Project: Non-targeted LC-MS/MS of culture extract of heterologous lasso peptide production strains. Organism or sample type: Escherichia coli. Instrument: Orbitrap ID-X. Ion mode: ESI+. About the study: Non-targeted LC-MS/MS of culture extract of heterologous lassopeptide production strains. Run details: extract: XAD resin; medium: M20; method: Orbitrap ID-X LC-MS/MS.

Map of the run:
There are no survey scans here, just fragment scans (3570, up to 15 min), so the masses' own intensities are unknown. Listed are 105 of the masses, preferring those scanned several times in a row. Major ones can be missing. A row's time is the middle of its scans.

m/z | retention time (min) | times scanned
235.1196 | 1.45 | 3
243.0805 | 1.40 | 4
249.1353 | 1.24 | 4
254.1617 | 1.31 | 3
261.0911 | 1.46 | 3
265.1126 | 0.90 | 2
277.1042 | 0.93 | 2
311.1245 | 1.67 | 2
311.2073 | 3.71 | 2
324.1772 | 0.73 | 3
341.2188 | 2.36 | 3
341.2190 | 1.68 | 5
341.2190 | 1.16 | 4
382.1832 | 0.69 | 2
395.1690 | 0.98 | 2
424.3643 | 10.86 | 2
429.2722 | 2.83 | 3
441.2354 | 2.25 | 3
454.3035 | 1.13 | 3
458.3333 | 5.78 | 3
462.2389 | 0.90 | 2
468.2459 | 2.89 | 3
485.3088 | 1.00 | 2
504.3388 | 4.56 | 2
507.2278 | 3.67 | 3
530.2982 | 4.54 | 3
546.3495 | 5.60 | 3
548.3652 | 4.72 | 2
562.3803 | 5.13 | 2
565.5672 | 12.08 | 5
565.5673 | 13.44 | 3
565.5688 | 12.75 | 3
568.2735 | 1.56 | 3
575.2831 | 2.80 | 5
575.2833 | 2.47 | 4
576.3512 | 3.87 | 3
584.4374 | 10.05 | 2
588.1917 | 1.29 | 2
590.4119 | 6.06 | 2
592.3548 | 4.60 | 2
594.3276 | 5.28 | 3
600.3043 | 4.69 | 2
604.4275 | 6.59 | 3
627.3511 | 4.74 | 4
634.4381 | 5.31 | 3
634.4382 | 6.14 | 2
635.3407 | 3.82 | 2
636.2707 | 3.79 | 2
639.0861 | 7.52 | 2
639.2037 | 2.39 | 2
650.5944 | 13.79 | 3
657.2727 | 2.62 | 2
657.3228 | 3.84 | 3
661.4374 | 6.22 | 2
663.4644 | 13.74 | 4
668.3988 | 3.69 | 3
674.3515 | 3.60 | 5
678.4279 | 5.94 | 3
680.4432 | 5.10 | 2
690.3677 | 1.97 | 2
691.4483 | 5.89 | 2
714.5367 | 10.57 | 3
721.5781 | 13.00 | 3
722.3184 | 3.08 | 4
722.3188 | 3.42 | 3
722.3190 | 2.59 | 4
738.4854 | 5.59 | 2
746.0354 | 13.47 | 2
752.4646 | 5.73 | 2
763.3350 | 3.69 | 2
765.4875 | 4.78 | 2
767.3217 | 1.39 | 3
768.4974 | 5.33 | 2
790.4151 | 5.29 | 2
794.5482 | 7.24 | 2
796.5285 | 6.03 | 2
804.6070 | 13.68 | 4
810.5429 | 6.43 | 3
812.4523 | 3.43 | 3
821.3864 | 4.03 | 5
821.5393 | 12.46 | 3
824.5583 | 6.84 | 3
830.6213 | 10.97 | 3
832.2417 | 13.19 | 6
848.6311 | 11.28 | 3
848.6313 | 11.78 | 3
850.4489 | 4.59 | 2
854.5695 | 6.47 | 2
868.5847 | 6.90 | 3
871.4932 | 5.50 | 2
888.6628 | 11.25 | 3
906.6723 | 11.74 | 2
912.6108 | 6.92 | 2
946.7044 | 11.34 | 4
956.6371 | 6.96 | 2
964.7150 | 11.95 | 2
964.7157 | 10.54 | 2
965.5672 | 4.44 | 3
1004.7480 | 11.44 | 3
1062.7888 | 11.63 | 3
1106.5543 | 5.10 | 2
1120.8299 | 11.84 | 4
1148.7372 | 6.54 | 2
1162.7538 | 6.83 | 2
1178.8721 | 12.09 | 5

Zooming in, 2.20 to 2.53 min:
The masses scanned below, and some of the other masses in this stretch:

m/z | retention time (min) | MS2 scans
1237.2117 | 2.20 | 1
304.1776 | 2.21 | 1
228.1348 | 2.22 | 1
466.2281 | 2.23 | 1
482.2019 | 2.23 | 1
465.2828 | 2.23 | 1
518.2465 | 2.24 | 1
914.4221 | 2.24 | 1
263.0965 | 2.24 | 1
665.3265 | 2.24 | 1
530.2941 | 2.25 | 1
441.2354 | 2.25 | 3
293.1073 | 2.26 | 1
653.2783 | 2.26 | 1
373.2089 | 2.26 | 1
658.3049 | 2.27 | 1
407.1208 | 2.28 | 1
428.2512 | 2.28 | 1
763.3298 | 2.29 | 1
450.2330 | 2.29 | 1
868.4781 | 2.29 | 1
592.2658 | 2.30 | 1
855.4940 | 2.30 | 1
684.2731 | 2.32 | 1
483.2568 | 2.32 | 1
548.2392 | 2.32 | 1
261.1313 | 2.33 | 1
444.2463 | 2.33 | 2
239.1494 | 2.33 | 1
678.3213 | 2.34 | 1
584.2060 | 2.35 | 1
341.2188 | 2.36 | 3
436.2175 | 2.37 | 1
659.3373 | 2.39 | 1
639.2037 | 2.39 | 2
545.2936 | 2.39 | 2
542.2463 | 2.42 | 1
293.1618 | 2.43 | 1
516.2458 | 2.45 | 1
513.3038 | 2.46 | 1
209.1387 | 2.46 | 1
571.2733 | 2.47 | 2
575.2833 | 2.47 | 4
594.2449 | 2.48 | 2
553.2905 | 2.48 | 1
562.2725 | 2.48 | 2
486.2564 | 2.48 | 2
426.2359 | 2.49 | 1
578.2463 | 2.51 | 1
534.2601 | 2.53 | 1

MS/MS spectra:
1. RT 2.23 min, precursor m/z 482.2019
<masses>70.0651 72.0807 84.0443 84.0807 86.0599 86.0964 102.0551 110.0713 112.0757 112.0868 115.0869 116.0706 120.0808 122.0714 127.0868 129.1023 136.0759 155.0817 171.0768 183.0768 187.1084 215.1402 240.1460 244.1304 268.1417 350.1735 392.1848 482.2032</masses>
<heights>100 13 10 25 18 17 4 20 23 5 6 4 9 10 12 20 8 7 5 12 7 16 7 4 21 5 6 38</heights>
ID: Best ion formula, uncertain: C19H33KN5O7+. This ion alone may not settle the call. Estimated probability 0.61.
Peak formulas, by exact mass:
482.2032 = C19H33KN5O7+ (precursor)
244.1304 = C10H23KNO3+
240.1460 = C10H18N5O2+
187.1084 = C8H15N2O3+
183.0768 = C8H11N2O3+
171.0768 = C7H11N2O3+
155.0817 = C7H11N2O2+
136.0759 = C8H10NO+
129.1023 = C6H13N2O+
127.0868 = C6H11N2O+
122.0714 = C6H8N3+
120.0808 = C8H10N+
115.0869 = C5H11N2O+
112.0868 = C5H10N3+
112.0757 = C6H10NO+
110.0713 = C5H8N3+
86.0964 = C5H12N+
86.0599 = C4H8NO+
84.0807 = C5H10N+
84.0443 = C4H6NO+
72.0807 = C4H10N+
70.0651 = C4H8N+

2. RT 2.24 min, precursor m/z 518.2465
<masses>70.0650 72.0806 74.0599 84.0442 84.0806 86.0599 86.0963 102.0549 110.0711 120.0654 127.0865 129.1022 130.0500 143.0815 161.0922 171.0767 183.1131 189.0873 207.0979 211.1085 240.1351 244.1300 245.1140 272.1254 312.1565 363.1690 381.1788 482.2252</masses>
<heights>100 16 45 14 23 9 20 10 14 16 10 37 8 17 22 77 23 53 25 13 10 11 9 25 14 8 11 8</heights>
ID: Likely formula C21H35N5O10 ([M+H]+, ion C21H36N5O10+). A better scan would help confirm this. Estimated probability 0.84.
Peak formulas, by exact mass:
482.2252 = C21H32N5O8+ (loss of 2 H2O)
312.1565 = C14H22N3O5+
272.1254 = C13H20O6+•
245.1140 = C10H17N2O5+
244.1300 = C10H18N3O4+
240.1351 = C11H18N3O3+
211.1085 = C10H15N2O3+
207.0979 = C7H15N2O5+
189.0873 = C7H13N2O4+
183.1131 = C9H15N2O2+
171.0767 = C7H11N2O3+
161.0922 = C6H13N2O3+
143.0815 = C6H11N2O2+
130.0500 = C5H8NO3+
129.1022 = C6H13N2O+
127.0865 = C6H11N2O+
120.0654 = C4H10NO3+
110.0711 = C5H8N3+
102.0549 = C4H8NO2+
86.0963 = C5H12N+
86.0599 = C4H8NO+
84.0806 = C5H10N+
84.0442 = C4H6NO+
74.0599 = C3H8NO+
72.0806 = C4H10N+
70.0650 = C4H8N+
Structure candidates for C21H35N5O10 [M+H]+, most likely first:
CC(C)C(NC(=O)C1CCC(=O)N1)C(=O)NC(C(=O)NC(CO)C(=O)NC(C(=O)O)C(C)O)C(C)O (in silico) 0.16
none of these 0.84

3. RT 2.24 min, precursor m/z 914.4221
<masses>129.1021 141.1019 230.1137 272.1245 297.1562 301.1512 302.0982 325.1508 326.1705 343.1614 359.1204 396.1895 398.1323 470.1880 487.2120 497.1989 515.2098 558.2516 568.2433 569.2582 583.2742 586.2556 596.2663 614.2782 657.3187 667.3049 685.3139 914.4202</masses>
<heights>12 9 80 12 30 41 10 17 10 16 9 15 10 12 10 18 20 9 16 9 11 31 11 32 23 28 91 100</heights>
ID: Low-mass fragments fit 129.1021 C6H13N2O+.

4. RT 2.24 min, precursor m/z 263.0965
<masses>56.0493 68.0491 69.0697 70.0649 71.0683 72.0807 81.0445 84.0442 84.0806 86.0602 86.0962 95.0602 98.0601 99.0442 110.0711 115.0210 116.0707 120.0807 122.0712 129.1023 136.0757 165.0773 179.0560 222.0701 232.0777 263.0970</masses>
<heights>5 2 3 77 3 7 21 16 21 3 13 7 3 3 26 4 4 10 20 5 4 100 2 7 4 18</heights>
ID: Best ion formula, uncertain: C12H15N4OS+. Estimated probability 0.59.
Peak formulas, by exact mass:
263.0970 = C12H15N4OS+ (precursor)
222.0701 = C10H12N3OS+ (loss of C2H3N)
165.0773 = C7H9N4O+ (loss of C5H6S)
122.0712 = C6H8N3+ (loss of C6H7NOS)
120.0807 = C8H10N+ (loss of C4H5N3OS)
115.0210 = C5H7OS+ (loss of C7H8N4)
110.0711 = C5H8N3+ (loss of C7H7NOS)
95.0602 = C5H7N2+ (loss of C7H8N2OS)
84.0806 = C5H10N+ (loss of C7H5N3OS)
84.0442 = C4H6NO+ (loss of C8H9N3S)
81.0445 = C4H5N2+ (loss of C8H10N2OS)
72.0807 = C4H10N+ (loss of C8H5N3OS)
70.0649 = C4H8N+ (loss of C8H7N3OS)
56.0493 = C3H6N+

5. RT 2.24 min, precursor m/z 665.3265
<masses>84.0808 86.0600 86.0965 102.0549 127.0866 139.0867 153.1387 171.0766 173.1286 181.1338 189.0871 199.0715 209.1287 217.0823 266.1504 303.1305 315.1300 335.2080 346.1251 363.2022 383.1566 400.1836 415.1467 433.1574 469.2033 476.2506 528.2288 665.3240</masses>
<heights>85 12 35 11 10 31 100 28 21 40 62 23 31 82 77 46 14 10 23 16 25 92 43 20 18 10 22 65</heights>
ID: Ranked ion formulas (unconfirmed): C28H49N4O14+, score 0.45. Low-mass fragments fit 173.1286 C8H17N2O2+, 171.0766 C7H11N2O3+, 153.1387 C9H17N2+, 139.0867 C7H11N2O+, 127.0866 C6H11N2O+, 102.0549 C4H8NO2+, 86.0965 C5H12N+, 86.0600 C4H8NO+, 84.0808 C5H10N+.

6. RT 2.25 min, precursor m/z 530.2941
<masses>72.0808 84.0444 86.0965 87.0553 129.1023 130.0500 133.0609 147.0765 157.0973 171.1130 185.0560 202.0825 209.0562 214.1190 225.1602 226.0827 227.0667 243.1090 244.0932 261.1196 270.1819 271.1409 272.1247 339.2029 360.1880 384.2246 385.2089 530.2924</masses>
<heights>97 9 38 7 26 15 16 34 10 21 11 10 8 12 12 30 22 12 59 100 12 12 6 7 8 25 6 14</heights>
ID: Tentatively CCC(C)C(N)C(=O)NCC(=O)NC(C(=O)NC(CC(N)=O)C(=O)NC(CCC(N)=O)C(=O)O)C(C)C or a related isomer (C22H39N7O8, [M+H]+). Estimated probability 0.51. Likely class: Polypeptides.
Peak formulas, by exact mass:
530.2924 = C22H40N7O8+ (precursor)
385.2089 = C17H29N4O6+ (loss of C5H11N3O2)
384.2246 = C17H30N5O5+ (loss of C5H10N2O3)
360.1880 = C14H26N5O6+ (loss of C8H14N2O2)
339.2029 = C16H27N4O4+ (loss of C6H13N3O4)
271.1409 = C11H19N4O4+
270.1819 = C13H24N3O3+
261.1196 = C9H17N4O5+
244.0932 = C9H14N3O5+
243.1090 = C9H15N4O4+
227.0667 = C9H11N2O5+
225.1602 = C12H21N2O2+
214.1190 = C9H16N3O3+
202.0825 = C7H12N3O4+
185.0560 = C7H9N2O4+
171.1130 = C8H15N2O2+
157.0973 = C7H13N2O2+
147.0765 = C5H11N2O3+
133.0609 = C4H9N2O3+
130.0500 = C5H8NO3+
129.1023 = C6H13N2O+
87.0553 = C3H7N2O+
86.0965 = C5H12N+
84.0444 = C4H6NO+
72.0808 = C4H10N+
Structure candidates for C22H39N7O8 [M+H]+, most likely first:
CCC(C)C(N)C(=O)NCC(=O)NC(C(=O)NC(CC(N)=O)C(=O)NC(CCC(N)=O)C(=O)O)C(C)C 0.11
CC(C)CC(N)C(=O)NCC(=O)NC(C(=O)NC(CC(N)=O)C(=O)NC(CCC(N)=O)C(=O)O)C(C)C (in silico) 0.03
none of these 0.86

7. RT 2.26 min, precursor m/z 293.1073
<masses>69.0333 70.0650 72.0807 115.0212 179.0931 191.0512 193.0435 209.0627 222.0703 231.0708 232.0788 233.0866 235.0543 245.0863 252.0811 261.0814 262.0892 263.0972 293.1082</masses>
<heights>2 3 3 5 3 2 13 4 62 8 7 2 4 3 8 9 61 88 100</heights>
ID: Ranked ion formulas (unconfirmed): C13H17N4O2S+, score 0.77. The first would be C13H16N4O2S as [M+H]+. Assuming C13H17N4O2S+: assigned product ions: 263.0972 C12H15N4OS+, 261.0814 C12H13N4OS+, 252.0811 C11H14N3O2S+, 235.0543 C11H11N2O2S+, 231.0708 C11H11N4S+, 222.0703 C10H12N3OS+, 209.0627 C11H13O2S+, 193.0435 C9H9N2OS+, 115.0212 C5H7OS+. Mass differences fit CH2O to 263.0972, CH4O to 261.0814.

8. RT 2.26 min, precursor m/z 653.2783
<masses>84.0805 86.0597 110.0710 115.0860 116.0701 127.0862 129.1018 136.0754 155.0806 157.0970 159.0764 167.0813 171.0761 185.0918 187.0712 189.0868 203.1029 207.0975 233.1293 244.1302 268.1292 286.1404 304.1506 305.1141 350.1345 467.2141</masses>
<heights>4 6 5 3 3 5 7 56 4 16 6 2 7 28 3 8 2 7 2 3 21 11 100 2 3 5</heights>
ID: Low-mass fragments fit 171.0761 C7H11N2O3+, 159.0764 C6H11N2O3+, 157.0970 C7H13N2O2+, 86.0597 C4H8NO+.

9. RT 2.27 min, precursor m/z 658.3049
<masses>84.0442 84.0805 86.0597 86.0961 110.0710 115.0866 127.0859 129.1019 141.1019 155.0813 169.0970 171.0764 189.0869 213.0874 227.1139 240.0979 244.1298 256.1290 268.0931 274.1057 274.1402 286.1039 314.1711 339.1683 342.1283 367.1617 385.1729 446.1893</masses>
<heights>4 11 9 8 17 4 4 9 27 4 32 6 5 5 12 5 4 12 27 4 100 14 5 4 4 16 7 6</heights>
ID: Best ion formula, uncertain: C27H44N7O12+. A better scan would help confirm this. Estimated probability 0.79.
Peak formulas, by exact mass:
446.1893 = C17H28N5O9+
385.1729 = C16H25N4O7+
367.1617 = C16H23N4O6+
314.1711 = C14H24N3O5+
268.0931 = C11H14N3O5+
256.1290 = C11H18N3O4+
240.0979 = C10H14N3O4+
227.1139 = C9H15N4O3+
213.0874 = C9H13N2O4+
189.0869 = C7H13N2O4+
171.0764 = C7H11N2O3+
169.0970 = C8H13N2O2+
141.1019 = C7H13N2O+
129.1019 = C6H13N2O+
127.0859 = C6H11N2O+
115.0866 = C5H11N2O+
110.0710 = C5H8N3+
86.0961 = C5H12N+
86.0597 = C4H8NO+
84.0805 = C5H10N+

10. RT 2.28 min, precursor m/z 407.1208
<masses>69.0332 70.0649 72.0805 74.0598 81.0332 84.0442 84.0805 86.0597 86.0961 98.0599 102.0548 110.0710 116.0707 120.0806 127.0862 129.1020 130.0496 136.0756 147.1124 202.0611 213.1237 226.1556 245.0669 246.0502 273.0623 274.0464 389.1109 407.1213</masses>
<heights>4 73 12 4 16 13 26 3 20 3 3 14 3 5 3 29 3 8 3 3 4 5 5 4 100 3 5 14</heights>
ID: Likely formula C17H18N4O8 ([M+H]+, ion C17H19N4O8+). Estimated probability 0.74.
Peak formulas, by exact mass:
407.1213 = C17H19N4O8+ (precursor)
389.1109 = C17H17N4O7+ (loss of H2O)
273.0623 = C12H9N4O4+ (loss of C5H10O4)
245.0669 = C11H9N4O3+ (loss of C6H10O5)
136.0756 = C8H10NO+
129.1020 = C6H13N2O+
120.0806 = C8H10N+
110.0710 = C5H8N3+
86.0961 = C5H12N+
84.0805 = C5H10N+
84.0442 = C4H6NO+
81.0332 = C5H5O+
74.0598 = C3H8NO+
72.0805 = C4H10N+
70.0649 = C4H8N+
69.0332 = C4H5O+

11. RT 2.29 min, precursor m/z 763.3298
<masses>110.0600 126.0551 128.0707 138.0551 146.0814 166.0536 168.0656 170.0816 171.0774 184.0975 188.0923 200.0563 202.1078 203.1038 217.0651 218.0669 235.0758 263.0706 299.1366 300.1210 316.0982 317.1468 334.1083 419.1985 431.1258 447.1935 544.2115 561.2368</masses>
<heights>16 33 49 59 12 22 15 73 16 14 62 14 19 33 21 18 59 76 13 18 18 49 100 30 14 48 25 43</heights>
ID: Low-mass fragments fit 170.0816 C8H12NO3+, 168.0656 C8H10NO3+, 146.0814 C6H12NO3+, 138.0551 C7H8NO2+, 128.0707 C6H10NO2+, 126.0551 C6H8NO2+, 110.0600 C6H8NO+.

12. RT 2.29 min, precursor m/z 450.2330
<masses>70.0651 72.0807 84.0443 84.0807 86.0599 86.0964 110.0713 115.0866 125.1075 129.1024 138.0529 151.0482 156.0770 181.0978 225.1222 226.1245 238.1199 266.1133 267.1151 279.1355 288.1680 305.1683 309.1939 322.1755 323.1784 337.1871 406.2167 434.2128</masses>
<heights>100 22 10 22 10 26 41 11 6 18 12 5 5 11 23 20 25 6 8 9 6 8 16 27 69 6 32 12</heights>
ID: Likely formula C19H33N5O6 ([M+Na]+, ion C19H33N5NaO6+). Estimated probability 0.91. Likely class: Polypeptides. A better scan would help confirm this.
Peak formulas, by exact mass:
434.2128 = C19H31N4NaO6+•
337.1871 = C16H25N4O4+ (loss of C3H8NNaO2)
322.1755 = C16H24N3O4+ (loss of C3H9N2NaO2)
309.1939 = C18H26N2NaO+ (loss of CH7N3O5)
305.1683 = C11H26N2NaO6+ (loss of C8H7N3)
266.1133 = C12H16N3O4+ (loss of C7H17N2NaO2)
238.1199 = C14H17NNaO+
225.1222 = C9H15N5O2+•
181.0978 = C9H13N2O2+
156.0770 = C6H10N3O2+
151.0482 = C5H8N2NaO2+
138.0529 = C5H9NNaO2+
129.1024 = C6H13N2O+
125.1075 = C7H13N2+
115.0866 = C5H11N2O+
110.0713 = C5H8N3+
86.0964 = C5H12N+
86.0599 = C4H8NO+
84.0807 = C5H10N+
84.0443 = C4H6NO+
72.0807 = C4H10N+
70.0651 = C4H8N+
Structure candidates for C19H33N5O6 [M+Na]+, most likely first:
CC(C)CC(NC(=O)C(C)N)C(=O)N1CCCC1C(=O)NC(CCC(N)=O)C(=O)O (in silico) 0.12
CCC(C)C(NC(=O)C(C)N)C(=O)N1CCCC1C(=O)NC(CCC(N)=O)C(=O)O (in silico) 0.04
none of these 0.84

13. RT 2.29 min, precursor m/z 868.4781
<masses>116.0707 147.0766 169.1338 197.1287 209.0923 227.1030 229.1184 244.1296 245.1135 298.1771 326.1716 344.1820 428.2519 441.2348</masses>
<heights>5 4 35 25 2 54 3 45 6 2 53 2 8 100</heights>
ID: Low-mass fragments fit 169.1338 C9H17N2O+, 116.0707 C5H10NO2+.

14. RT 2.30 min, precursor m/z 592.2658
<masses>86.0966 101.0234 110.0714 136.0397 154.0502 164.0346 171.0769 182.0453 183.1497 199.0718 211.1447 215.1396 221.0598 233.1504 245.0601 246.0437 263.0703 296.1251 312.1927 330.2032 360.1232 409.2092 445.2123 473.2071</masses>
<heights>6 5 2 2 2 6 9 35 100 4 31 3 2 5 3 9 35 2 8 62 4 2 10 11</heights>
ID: Ranked ion formulas (unconfirmed): C32H38N3O8+, score 0.10. Low-mass fragments fit 171.0769 C7H11N2O3+, 86.0966 C5H12N+.

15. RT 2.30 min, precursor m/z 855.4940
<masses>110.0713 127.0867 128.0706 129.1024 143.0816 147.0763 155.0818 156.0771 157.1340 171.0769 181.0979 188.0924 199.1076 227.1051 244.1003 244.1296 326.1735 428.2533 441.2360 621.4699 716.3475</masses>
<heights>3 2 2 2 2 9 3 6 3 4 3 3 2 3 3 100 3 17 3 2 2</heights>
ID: Best ion formula, uncertain: C38H67N10O12+. This ion alone may not settle the call. Estimated probability 0.71.
Peak formulas, by exact mass:
244.1296 = C10H18N3O4+
171.0769 = C7H11N2O3+
156.0771 = C6H10N3O2+
147.0763 = C5H11N2O3+

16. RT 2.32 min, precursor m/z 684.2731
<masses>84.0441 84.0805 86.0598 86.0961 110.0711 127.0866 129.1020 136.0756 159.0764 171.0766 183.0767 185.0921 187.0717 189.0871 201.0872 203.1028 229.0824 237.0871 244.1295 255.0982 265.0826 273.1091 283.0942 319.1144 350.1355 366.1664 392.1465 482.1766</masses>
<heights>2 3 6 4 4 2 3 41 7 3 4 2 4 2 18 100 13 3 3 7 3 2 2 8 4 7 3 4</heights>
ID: Ranked ion formulas (unconfirmed): C29H42N5O14+, score 0.16. Low-mass fragments fit 159.0764 C6H11N2O3+, 136.0756 C8H10NO+, 86.0598 C4H8NO+.

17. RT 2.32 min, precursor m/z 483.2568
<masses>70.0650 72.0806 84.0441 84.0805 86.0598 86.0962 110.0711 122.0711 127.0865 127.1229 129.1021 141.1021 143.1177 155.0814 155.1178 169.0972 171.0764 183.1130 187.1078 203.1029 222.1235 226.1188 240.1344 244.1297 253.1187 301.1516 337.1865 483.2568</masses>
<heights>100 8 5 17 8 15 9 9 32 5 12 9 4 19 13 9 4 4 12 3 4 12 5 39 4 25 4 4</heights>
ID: Likely formula C21H34N6O7 ([M+H]+, ion C21H35N6O7+). Estimated probability 0.82.
Peak formulas, by exact mass:
483.2568 = C21H35N6O7+ (precursor)
337.1865 = C16H25N4O4+ (loss of C5H10N2O3)
301.1516 = C12H21N4O5+ (loss of C9H14N2O2)
244.1297 = C10H18N3O4+
240.1344 = C11H18N3O3+
226.1188 = C10H16N3O3+
222.1235 = C11H16N3O2+
187.1078 = C8H15N2O3+
171.0764 = C7H11N2O3+
169.0972 = C8H13N2O2+
155.1178 = C8H15N2O+
155.0814 = C7H11N2O2+
143.1177 = C7H15N2O+
141.1021 = C7H13N2O+
129.1021 = C6H13N2O+
127.1229 = C7H15N2+
127.0865 = C6H11N2O+
122.0711 = C6H8N3+
110.0711 = C5H8N3+
86.0962 = C5H12N+
86.0598 = C4H8NO+
84.0805 = C5H10N+
84.0441 = C4H6NO+
72.0806 = C4H10N+
70.0650 = C4H8N+

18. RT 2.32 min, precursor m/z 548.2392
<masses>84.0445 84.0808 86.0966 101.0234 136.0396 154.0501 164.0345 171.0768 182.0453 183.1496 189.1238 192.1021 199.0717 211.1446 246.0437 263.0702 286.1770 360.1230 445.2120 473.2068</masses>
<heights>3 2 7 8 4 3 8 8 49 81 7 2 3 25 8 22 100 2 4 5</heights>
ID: Best ion formula, uncertain: C22H38N5O9S+. Estimated probability 0.56.
Peak formulas, by exact mass:
473.2068 = C20H33N4O7S+ (loss of C2H5NO2)
445.2120 = C19H33N4O6S+ (loss of C3H5NO3)
286.1770 = C13H24N3O4+
211.1446 = C11H19N2O2+
189.1238 = C8H17N2O3+
183.1496 = C10H19N2O+
171.0768 = C7H11N2O3+
164.0345 = C8H6NO3+
101.0234 = C4H5O3+
86.0966 = C5H12N+

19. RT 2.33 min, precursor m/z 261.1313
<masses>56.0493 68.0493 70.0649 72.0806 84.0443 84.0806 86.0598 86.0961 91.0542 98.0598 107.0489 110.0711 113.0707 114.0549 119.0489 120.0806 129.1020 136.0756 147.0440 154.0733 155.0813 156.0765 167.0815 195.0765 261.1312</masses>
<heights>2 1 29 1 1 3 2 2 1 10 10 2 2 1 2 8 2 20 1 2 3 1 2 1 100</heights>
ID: Ranked ion formulas (unconfirmed): C8H17N6O4+, score 0.28. Low-mass fragments fit 167.0815 C8H11N2O2+, 155.0813 C7H11N2O2+, 136.0756 C8H10NO+, 129.1020 C6H13N2O+, 120.0806 C8H10N+, 113.0707 C5H9N2O+, 110.0711 C5H8N3+, 107.0489 C7H7O+, 98.0598 C5H8NO+, 86.0961 C5H12N+, 86.0598 C4H8NO+, 84.0806 C5H10N+, 70.0649 C4H8N+, 56.0493 C3H6N+.

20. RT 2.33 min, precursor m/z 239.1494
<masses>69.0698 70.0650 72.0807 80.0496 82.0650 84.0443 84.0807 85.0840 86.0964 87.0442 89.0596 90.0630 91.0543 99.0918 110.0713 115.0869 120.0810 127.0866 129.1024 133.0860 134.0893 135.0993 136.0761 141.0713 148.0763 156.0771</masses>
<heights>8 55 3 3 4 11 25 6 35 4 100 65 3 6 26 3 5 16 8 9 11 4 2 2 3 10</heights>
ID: Low-mass fragments fit 156.0771 C6H10N3O2+, 129.1024 C6H13N2O+, 127.0866 C6H11N2O+, 110.0713 C5H8N3+, 99.0918 C5H11N2+, 89.0596 C4H9O2+, 86.0964 C5H12N+, 84.0807 C5H10N+, 84.0443 C4H6NO+, 70.0650 C4H8N+.

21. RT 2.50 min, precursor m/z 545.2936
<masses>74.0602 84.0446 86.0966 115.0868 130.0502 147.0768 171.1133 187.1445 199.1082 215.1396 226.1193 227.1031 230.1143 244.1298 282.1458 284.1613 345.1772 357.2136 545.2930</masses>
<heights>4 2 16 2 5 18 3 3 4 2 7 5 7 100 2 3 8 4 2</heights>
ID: Likely formula C23H40N6O9 ([M+H]+, ion C23H41N6O9+). Estimated probability 0.99.
Peak formulas, by exact mass:
545.2930 = C23H41N6O9+ (precursor)
345.1772 = C14H25N4O6+
244.1298 = C10H18N3O4+
230.1143 = C9H16N3O4+
226.1193 = C10H16N3O3+
147.0768 = C5H11N2O3+
130.0502 = C5H8NO3+
86.0966 = C5H12N+

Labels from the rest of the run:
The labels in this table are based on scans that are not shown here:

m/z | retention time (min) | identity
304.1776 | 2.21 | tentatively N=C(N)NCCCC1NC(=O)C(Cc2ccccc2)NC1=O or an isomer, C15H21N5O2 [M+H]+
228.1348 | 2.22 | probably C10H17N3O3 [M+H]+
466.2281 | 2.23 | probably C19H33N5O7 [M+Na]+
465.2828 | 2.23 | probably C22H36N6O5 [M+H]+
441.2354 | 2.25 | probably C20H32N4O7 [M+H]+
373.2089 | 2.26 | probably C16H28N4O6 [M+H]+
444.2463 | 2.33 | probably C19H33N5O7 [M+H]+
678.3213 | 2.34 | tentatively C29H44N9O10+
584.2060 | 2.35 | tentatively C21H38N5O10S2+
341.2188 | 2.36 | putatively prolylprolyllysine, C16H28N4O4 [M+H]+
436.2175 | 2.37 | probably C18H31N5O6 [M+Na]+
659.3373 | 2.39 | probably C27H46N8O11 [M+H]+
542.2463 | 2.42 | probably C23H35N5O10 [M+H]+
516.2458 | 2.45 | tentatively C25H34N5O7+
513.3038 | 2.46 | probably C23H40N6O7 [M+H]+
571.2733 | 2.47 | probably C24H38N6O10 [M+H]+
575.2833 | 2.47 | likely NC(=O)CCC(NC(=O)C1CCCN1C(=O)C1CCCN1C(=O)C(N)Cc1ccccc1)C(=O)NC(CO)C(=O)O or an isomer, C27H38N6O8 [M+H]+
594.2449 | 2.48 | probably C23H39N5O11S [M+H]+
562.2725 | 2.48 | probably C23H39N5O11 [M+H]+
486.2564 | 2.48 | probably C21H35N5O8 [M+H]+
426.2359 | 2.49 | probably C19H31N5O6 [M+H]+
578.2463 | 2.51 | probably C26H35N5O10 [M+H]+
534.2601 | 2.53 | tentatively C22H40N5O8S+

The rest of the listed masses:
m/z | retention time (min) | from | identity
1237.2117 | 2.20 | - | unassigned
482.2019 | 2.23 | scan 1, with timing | probably [M+K]+ of the molecule that gives 466.2281 (C19H33N5O7)
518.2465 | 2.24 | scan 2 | probably C21H35N5O10 [M+H]+
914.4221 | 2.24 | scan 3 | unassigned
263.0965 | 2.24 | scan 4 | tentatively C12H15N4OS+
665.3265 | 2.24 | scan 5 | unassigned
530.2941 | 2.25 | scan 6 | tentatively CCC(C)C(N)C(=O)NCC(=O)NC(C(=O)NC(CC(N)=O)C(=O)NC(CCC(N)=O)C(=O)O)C(C)C or an isomer, C22H39N7O8 [M+H]+
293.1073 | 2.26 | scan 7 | unassigned
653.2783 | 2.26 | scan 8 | unassigned
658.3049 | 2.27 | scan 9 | tentatively C27H44N7O12+
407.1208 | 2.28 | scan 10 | probably C17H18N4O8 [M+H]+
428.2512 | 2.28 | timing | probably [M+H]+ of the molecule that gives 450.2330 (C19H33N5O6)
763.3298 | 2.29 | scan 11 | unassigned
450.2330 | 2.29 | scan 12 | probably C19H33N5O6 [M+Na]+
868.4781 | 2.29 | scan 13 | unassigned
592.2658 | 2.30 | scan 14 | unassigned
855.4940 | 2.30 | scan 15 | tentatively C38H67N10O12+
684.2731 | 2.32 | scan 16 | unassigned
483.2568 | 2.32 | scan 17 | probably C21H34N6O7 [M+H]+
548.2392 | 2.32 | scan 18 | tentatively C22H38N5O9S+
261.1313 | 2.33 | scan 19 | unassigned
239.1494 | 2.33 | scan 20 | unassigned
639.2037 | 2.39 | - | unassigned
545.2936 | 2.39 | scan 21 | probably C23H40N6O9 [M+H]+
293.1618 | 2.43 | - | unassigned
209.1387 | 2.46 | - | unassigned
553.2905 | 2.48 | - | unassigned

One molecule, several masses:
- At 2.23 min, 2 masses probably come from one molecule, C19H33N5O7: 466.2281 [M+Na]+ and 482.2019 [M+K]+.
- At 2.29 min, 2 masses probably come from one molecule, C19H33N5O6: 450.2330 [M+Na]+ and 428.2512 [M+H]+.